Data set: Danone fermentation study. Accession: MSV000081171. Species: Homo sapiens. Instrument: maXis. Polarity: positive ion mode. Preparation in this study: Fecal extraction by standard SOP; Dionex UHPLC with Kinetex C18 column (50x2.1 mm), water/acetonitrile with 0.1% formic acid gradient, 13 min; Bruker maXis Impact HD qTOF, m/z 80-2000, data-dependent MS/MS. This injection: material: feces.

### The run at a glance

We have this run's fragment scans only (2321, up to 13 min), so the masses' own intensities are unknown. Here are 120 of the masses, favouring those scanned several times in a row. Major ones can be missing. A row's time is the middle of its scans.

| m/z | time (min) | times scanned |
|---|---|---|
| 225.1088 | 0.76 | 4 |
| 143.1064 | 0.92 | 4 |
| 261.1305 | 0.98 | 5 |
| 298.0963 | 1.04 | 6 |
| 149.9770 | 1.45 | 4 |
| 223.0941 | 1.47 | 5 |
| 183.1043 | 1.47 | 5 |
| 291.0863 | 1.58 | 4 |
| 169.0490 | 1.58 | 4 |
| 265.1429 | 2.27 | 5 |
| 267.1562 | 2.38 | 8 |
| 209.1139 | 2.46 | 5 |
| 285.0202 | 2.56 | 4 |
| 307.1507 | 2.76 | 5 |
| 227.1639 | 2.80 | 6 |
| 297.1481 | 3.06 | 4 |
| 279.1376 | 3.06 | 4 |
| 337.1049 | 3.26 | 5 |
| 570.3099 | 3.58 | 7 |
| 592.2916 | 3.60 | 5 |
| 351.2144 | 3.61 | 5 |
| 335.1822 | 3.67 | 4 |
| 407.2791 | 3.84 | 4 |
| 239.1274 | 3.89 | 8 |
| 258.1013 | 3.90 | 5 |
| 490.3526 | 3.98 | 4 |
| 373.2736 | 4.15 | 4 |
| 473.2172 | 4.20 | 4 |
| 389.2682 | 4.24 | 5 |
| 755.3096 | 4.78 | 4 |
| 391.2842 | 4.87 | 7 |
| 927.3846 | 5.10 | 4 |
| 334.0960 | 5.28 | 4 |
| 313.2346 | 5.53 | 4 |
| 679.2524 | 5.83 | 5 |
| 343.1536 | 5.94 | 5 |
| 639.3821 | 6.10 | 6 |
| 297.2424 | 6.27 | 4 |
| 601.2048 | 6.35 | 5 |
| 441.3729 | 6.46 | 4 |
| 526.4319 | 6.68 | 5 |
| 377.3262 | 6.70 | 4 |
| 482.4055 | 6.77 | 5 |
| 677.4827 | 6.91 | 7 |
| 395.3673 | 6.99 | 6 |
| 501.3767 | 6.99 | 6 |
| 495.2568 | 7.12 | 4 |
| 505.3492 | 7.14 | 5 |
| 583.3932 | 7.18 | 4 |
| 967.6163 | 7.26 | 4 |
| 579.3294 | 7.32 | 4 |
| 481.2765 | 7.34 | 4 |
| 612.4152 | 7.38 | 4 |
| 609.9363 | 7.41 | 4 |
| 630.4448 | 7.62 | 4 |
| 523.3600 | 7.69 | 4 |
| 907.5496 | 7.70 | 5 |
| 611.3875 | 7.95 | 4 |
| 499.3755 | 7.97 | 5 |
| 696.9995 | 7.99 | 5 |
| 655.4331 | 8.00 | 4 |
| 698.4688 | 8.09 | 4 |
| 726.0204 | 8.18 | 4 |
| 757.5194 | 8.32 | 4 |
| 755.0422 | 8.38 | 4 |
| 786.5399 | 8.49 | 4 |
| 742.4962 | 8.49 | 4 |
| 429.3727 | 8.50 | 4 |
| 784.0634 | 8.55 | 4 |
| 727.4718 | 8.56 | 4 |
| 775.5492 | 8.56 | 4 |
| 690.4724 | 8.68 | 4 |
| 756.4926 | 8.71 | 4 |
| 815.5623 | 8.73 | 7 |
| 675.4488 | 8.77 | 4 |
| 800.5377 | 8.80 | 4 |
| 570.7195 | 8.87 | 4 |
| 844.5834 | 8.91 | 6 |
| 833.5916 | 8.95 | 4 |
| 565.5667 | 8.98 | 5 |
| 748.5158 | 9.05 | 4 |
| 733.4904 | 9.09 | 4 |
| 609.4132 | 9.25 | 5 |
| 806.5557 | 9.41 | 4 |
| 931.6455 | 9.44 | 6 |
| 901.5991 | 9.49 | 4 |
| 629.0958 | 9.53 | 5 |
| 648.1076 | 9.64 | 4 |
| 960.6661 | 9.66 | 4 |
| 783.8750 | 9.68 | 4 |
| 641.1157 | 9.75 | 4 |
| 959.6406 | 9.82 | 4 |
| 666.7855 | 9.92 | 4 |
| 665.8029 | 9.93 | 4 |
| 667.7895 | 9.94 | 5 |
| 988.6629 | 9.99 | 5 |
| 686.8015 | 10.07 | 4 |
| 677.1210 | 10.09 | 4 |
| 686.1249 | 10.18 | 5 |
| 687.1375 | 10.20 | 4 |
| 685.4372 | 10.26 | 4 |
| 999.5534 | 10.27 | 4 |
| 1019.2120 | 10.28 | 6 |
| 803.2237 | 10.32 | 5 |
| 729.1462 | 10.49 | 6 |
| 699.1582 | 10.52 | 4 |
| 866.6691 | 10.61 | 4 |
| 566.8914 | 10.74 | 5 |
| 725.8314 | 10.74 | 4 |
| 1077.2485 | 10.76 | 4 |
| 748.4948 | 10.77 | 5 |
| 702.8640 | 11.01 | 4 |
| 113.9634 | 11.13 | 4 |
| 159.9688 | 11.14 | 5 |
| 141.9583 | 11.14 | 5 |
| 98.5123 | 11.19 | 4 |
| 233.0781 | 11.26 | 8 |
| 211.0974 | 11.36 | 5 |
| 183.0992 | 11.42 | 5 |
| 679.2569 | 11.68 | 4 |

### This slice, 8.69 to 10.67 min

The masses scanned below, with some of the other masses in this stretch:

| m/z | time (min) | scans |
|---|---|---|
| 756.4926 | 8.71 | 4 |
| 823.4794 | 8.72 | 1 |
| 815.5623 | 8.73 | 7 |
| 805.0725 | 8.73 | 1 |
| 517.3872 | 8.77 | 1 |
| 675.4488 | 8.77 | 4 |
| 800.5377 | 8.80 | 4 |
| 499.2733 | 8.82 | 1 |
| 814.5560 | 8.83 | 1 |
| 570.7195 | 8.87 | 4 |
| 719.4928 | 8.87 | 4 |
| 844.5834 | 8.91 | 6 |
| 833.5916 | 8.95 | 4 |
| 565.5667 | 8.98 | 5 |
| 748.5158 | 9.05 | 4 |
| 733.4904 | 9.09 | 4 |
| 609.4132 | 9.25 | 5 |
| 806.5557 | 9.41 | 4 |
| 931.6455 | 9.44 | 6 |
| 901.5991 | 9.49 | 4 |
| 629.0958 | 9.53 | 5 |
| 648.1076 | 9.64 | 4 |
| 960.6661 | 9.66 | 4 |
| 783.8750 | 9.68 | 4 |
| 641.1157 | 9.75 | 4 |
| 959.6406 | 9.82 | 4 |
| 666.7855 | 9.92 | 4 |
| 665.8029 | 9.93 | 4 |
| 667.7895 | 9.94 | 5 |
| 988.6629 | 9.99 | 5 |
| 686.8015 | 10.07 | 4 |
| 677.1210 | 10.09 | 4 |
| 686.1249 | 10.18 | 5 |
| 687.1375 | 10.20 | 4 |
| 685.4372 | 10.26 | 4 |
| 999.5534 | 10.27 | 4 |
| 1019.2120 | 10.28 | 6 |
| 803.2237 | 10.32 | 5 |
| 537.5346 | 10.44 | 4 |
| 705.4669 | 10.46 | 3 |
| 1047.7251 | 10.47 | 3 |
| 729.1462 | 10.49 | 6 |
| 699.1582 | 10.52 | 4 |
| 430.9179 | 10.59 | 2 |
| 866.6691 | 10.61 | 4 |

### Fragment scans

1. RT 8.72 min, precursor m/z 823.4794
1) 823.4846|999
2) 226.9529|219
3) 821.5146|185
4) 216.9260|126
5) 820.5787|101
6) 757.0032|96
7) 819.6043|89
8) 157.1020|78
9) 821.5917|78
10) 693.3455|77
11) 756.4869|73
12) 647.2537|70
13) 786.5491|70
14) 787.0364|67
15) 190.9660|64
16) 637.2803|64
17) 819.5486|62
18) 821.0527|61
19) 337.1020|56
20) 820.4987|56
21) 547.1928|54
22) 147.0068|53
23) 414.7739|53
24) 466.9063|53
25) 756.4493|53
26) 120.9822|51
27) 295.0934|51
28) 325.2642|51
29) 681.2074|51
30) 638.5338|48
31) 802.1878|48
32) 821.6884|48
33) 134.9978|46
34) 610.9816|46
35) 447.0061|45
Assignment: Ion formula probably C42H72NaO14+.

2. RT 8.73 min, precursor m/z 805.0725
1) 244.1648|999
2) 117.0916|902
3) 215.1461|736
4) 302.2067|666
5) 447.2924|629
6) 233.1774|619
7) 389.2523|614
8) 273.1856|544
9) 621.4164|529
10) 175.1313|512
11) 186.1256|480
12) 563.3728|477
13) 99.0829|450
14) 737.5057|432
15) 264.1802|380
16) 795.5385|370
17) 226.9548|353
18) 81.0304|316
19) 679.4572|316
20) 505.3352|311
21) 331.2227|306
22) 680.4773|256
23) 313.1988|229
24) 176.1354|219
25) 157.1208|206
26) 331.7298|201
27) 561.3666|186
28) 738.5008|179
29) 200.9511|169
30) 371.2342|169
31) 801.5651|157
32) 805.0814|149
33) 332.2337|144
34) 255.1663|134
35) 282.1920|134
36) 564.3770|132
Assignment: Low-mass fragments fit 117.0916 C6H13O2+.

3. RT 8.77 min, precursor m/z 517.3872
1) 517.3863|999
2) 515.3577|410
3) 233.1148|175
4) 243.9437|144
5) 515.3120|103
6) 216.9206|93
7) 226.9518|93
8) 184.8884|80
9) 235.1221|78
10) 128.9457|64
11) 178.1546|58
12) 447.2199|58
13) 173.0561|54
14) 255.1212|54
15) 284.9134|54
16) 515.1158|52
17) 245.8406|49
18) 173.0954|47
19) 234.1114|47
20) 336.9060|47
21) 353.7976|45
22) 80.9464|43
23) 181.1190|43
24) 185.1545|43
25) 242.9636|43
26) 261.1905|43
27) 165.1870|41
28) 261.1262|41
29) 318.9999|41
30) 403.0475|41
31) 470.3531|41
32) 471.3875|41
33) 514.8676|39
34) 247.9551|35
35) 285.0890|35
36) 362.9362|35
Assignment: Ion formula probably C30H54NaO5+. This scan alone may not settle the call.

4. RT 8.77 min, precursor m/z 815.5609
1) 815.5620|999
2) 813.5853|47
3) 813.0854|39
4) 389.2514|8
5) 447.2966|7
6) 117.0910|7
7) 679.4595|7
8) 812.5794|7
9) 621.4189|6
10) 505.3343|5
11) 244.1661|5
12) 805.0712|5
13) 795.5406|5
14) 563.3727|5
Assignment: Ion formula probably C42H82NNaO10P+. The selected precursor is its M+1 isotope peak.

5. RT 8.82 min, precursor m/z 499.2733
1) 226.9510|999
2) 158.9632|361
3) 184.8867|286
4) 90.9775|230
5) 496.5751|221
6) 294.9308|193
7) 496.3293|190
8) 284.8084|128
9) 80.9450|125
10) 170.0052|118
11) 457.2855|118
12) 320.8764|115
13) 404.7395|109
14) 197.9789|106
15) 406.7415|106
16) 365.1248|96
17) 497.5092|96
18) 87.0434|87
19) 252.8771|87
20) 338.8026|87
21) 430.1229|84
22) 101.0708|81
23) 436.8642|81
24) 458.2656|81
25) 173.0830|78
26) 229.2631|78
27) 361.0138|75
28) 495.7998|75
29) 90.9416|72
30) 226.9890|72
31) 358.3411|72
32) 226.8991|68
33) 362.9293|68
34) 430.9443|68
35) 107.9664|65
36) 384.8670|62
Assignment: Low-mass fragments fit 101.0708 C4H9N2O+, 87.0434 C4H7O2+.

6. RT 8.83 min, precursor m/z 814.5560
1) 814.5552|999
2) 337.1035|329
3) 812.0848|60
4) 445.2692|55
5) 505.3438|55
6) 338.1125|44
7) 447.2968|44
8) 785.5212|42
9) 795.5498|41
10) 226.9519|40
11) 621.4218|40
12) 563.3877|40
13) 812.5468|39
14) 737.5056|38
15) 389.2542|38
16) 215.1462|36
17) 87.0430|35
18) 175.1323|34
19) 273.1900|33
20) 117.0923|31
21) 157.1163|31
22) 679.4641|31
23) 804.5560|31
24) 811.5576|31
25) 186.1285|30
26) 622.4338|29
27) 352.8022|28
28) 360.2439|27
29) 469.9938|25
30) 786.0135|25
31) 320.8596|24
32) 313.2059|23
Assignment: Tentatively the lipid PS 36:0 (C42H82NO10P, [M+Na]+). This scan alone may not settle the call. (p = 0.54).
Assigned peaks:
  814.5552 = C42H82NNaO10P+ precursor
  737.5056 = C40H75NaO8P+ (loss of C2H7NO2)
  679.4641 = C37H69NaO7P+ (loss of C5H13NO3)
  621.4218 = C34H63NaO6P+ (loss of C8H19NO4)
  505.3438 = C28H51NaO4P+
  389.2542 = C20H37O7+
  186.1285 = C13H16N+
  175.1323 = C9H19O3+
  87.0430 = C4H7O2+

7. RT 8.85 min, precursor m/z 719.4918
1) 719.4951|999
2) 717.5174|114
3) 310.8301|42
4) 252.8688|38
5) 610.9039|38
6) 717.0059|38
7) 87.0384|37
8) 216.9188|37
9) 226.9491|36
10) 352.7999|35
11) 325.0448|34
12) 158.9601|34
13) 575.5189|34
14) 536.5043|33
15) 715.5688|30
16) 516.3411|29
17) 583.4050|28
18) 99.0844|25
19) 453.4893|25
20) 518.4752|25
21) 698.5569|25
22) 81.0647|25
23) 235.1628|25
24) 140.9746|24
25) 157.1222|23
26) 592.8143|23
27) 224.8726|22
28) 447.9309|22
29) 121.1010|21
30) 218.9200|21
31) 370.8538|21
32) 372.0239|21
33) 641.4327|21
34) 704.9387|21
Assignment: Low-mass fragments fit 157.1222 C9H17O2+, 121.1010 C9H13+.

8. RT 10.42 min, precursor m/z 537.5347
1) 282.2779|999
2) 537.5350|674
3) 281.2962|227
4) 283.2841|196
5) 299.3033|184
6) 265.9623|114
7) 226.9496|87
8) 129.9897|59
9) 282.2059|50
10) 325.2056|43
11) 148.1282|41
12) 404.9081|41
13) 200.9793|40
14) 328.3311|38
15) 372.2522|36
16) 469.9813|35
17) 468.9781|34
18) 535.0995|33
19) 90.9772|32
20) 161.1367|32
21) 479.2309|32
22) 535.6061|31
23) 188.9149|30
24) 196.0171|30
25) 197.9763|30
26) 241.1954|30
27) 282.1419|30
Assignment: [M+H]+ of C34H68N2O2; a weak lead is N-[2-(hexadecanoylamino)ethyl]hexadecanamide, CCCCCCCCCCCCCCCC(=O)NCCNC(=O)CCCCCCCCCCCCCCC or something close to it. (p = 0.67). Likely class: Fatty Acyls.
Assigned peaks:
  537.5350 = C34H69N2O2+ precursor
  282.2779 = C18H36NO+
  281.2962 = C18H37N2+

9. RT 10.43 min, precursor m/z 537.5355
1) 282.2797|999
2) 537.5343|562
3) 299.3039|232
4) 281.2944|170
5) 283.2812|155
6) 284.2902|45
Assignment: [M+H]+ of C34H68N2O2; a weak lead is N-[2-(hexadecanoylamino)ethyl]hexadecanamide, CCCCCCCCCCCCCCCC(=O)NCCNC(=O)CCCCCCCCCCCCCCC or something close to it. This scan alone may not settle the call. (p = 0.70).
Assigned peaks:
  537.5343 = C34H69N2O2+ precursor
  299.3039 = C18H39N2O+
  282.2797 = C18H36NO+
  281.2944 = C18H37N2+

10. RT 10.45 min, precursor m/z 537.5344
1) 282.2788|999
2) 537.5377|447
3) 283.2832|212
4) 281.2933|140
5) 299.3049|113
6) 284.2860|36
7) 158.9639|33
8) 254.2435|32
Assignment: [M+H]+ of C34H68N2O2; a weak lead is N-[2-(hexadecanoylamino)ethyl]hexadecanamide, CCCCCCCCCCCCCCCC(=O)NCCNC(=O)CCCCCCCCCCCCCCC or something close to it. This scan alone may not settle the call. (p = 0.70).
Assigned peaks:
  537.5377 = C34H69N2O2+ precursor
  299.3049 = C18H39N2O+
  282.2788 = C18H36NO+
  281.2933 = C18H37N2+

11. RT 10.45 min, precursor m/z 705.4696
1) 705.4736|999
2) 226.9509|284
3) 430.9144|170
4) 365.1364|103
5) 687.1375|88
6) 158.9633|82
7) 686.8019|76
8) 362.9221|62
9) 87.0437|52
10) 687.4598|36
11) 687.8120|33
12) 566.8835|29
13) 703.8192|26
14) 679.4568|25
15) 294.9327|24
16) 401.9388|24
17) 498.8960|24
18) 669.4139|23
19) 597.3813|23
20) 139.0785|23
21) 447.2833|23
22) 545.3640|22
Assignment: Losses from the precursor: H2O to 687.4598. Low-mass fragments fit 87.0437 C4H7O2+.

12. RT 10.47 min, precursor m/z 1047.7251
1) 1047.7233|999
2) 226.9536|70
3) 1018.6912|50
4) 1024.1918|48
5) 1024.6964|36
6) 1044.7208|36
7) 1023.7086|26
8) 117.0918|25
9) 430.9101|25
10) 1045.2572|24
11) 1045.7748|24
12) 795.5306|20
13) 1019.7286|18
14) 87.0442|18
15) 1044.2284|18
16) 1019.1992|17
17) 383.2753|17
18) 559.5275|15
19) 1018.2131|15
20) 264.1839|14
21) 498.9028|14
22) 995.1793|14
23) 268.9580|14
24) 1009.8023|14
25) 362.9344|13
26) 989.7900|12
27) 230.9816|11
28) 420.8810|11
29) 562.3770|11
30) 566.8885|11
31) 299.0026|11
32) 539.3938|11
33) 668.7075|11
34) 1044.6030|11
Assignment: Losses from the precursor: CO to 1019.7286. Low-mass fragments fit 87.0442 C4H7O2+.

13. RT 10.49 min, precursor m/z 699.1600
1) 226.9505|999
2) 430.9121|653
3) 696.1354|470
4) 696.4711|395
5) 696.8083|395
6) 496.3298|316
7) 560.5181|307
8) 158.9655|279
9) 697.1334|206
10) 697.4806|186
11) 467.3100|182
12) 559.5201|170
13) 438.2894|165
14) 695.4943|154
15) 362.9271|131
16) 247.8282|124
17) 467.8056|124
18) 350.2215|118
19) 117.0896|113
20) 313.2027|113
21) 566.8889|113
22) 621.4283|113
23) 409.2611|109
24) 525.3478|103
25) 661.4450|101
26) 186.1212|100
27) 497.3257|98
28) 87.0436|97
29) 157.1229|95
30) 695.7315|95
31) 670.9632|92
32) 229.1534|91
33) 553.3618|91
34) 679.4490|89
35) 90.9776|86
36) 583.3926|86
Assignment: Low-mass fragments fit 157.1229 C9H17O2+, 87.0436 C4H7O2+.

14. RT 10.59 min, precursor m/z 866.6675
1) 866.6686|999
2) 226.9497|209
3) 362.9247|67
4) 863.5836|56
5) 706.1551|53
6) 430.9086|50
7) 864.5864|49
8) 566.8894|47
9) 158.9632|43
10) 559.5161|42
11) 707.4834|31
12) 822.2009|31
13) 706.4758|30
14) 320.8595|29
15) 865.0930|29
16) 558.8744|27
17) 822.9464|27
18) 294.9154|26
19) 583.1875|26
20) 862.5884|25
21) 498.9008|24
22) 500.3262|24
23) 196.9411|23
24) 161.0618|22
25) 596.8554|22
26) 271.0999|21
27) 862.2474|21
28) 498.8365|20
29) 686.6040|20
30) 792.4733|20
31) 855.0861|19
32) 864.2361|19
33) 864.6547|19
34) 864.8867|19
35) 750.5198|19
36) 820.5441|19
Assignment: Ion formula probably C48H93NNaO10+. Another ion of the same compound would help confirm this.

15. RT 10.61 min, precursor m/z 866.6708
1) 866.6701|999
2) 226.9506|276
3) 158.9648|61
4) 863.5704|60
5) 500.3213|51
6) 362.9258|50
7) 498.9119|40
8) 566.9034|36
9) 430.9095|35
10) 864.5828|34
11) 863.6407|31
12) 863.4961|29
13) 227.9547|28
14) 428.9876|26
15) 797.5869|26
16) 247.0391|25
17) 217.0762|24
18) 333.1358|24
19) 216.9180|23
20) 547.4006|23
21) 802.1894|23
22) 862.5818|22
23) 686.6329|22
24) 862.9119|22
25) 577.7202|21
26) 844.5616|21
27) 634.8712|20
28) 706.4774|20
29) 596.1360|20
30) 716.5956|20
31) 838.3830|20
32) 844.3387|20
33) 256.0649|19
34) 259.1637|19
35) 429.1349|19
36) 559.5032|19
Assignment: Ion formula probably C48H93NNaO10+. Another ion of the same compound would help confirm this.

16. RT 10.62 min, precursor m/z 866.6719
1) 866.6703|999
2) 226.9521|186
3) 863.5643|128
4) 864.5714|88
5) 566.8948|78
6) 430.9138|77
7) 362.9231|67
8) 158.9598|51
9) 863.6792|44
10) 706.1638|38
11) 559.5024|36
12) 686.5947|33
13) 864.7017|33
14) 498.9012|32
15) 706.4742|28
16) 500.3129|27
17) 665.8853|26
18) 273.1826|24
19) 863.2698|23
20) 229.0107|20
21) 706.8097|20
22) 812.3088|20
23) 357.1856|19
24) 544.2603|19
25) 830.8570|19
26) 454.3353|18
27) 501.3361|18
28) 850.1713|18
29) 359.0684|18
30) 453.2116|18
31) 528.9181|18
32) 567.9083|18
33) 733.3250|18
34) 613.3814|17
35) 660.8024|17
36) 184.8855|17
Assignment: Ion formula probably C48H93NNaO10+. Another ion of the same compound would help confirm this.

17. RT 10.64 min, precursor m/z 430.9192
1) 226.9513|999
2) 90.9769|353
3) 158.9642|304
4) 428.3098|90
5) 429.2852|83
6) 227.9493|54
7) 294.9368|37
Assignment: Reads as inorganic or metal-containing ion. (p = 0.80)

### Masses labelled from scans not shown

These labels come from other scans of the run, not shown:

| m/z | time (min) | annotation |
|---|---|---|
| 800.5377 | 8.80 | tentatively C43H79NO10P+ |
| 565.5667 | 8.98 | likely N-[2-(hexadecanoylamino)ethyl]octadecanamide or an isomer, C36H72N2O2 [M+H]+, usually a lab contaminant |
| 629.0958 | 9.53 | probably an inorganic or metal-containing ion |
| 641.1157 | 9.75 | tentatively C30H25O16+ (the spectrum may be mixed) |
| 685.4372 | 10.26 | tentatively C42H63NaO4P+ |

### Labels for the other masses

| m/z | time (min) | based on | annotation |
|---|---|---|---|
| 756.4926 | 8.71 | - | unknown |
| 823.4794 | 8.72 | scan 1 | tentatively C42H72NaO14+ |
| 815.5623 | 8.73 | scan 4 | perhaps an isotope peak of C42H82NNaO10P+ |
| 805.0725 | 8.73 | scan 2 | unknown |
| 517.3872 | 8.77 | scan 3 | tentatively C30H54NaO5+ |
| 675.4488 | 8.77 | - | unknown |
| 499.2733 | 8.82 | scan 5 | unknown |
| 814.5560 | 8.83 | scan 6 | tentatively PS 36:0, C42H82NO10P [M+Na]+ |
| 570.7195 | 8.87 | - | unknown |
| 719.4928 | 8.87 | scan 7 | unknown |
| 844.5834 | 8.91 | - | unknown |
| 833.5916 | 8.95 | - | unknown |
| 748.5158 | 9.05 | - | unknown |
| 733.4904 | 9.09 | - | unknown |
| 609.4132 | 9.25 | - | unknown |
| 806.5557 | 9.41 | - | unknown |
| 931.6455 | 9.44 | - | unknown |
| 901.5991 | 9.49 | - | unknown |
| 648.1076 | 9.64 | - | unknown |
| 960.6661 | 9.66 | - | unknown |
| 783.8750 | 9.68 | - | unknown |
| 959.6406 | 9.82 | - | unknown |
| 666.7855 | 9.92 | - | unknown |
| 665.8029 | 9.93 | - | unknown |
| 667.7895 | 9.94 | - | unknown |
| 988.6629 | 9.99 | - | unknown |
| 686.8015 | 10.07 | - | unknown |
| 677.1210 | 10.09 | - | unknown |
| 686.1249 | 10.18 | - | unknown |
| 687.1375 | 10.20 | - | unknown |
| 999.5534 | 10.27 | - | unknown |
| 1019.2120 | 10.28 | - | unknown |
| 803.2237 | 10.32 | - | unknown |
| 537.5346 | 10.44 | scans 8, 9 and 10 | tentatively N-[2-(hexadecanoylamino)ethyl]hexadecanamide or an isomer, C34H68N2O2 [M+H]+, usually a lab contaminant |
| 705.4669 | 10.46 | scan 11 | unknown |
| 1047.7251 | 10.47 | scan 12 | unknown |
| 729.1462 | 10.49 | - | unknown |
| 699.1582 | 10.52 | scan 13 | unknown |
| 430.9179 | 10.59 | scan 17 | probably an inorganic or metal-containing ion |
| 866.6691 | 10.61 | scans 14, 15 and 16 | tentatively C48H93NNaO10+ |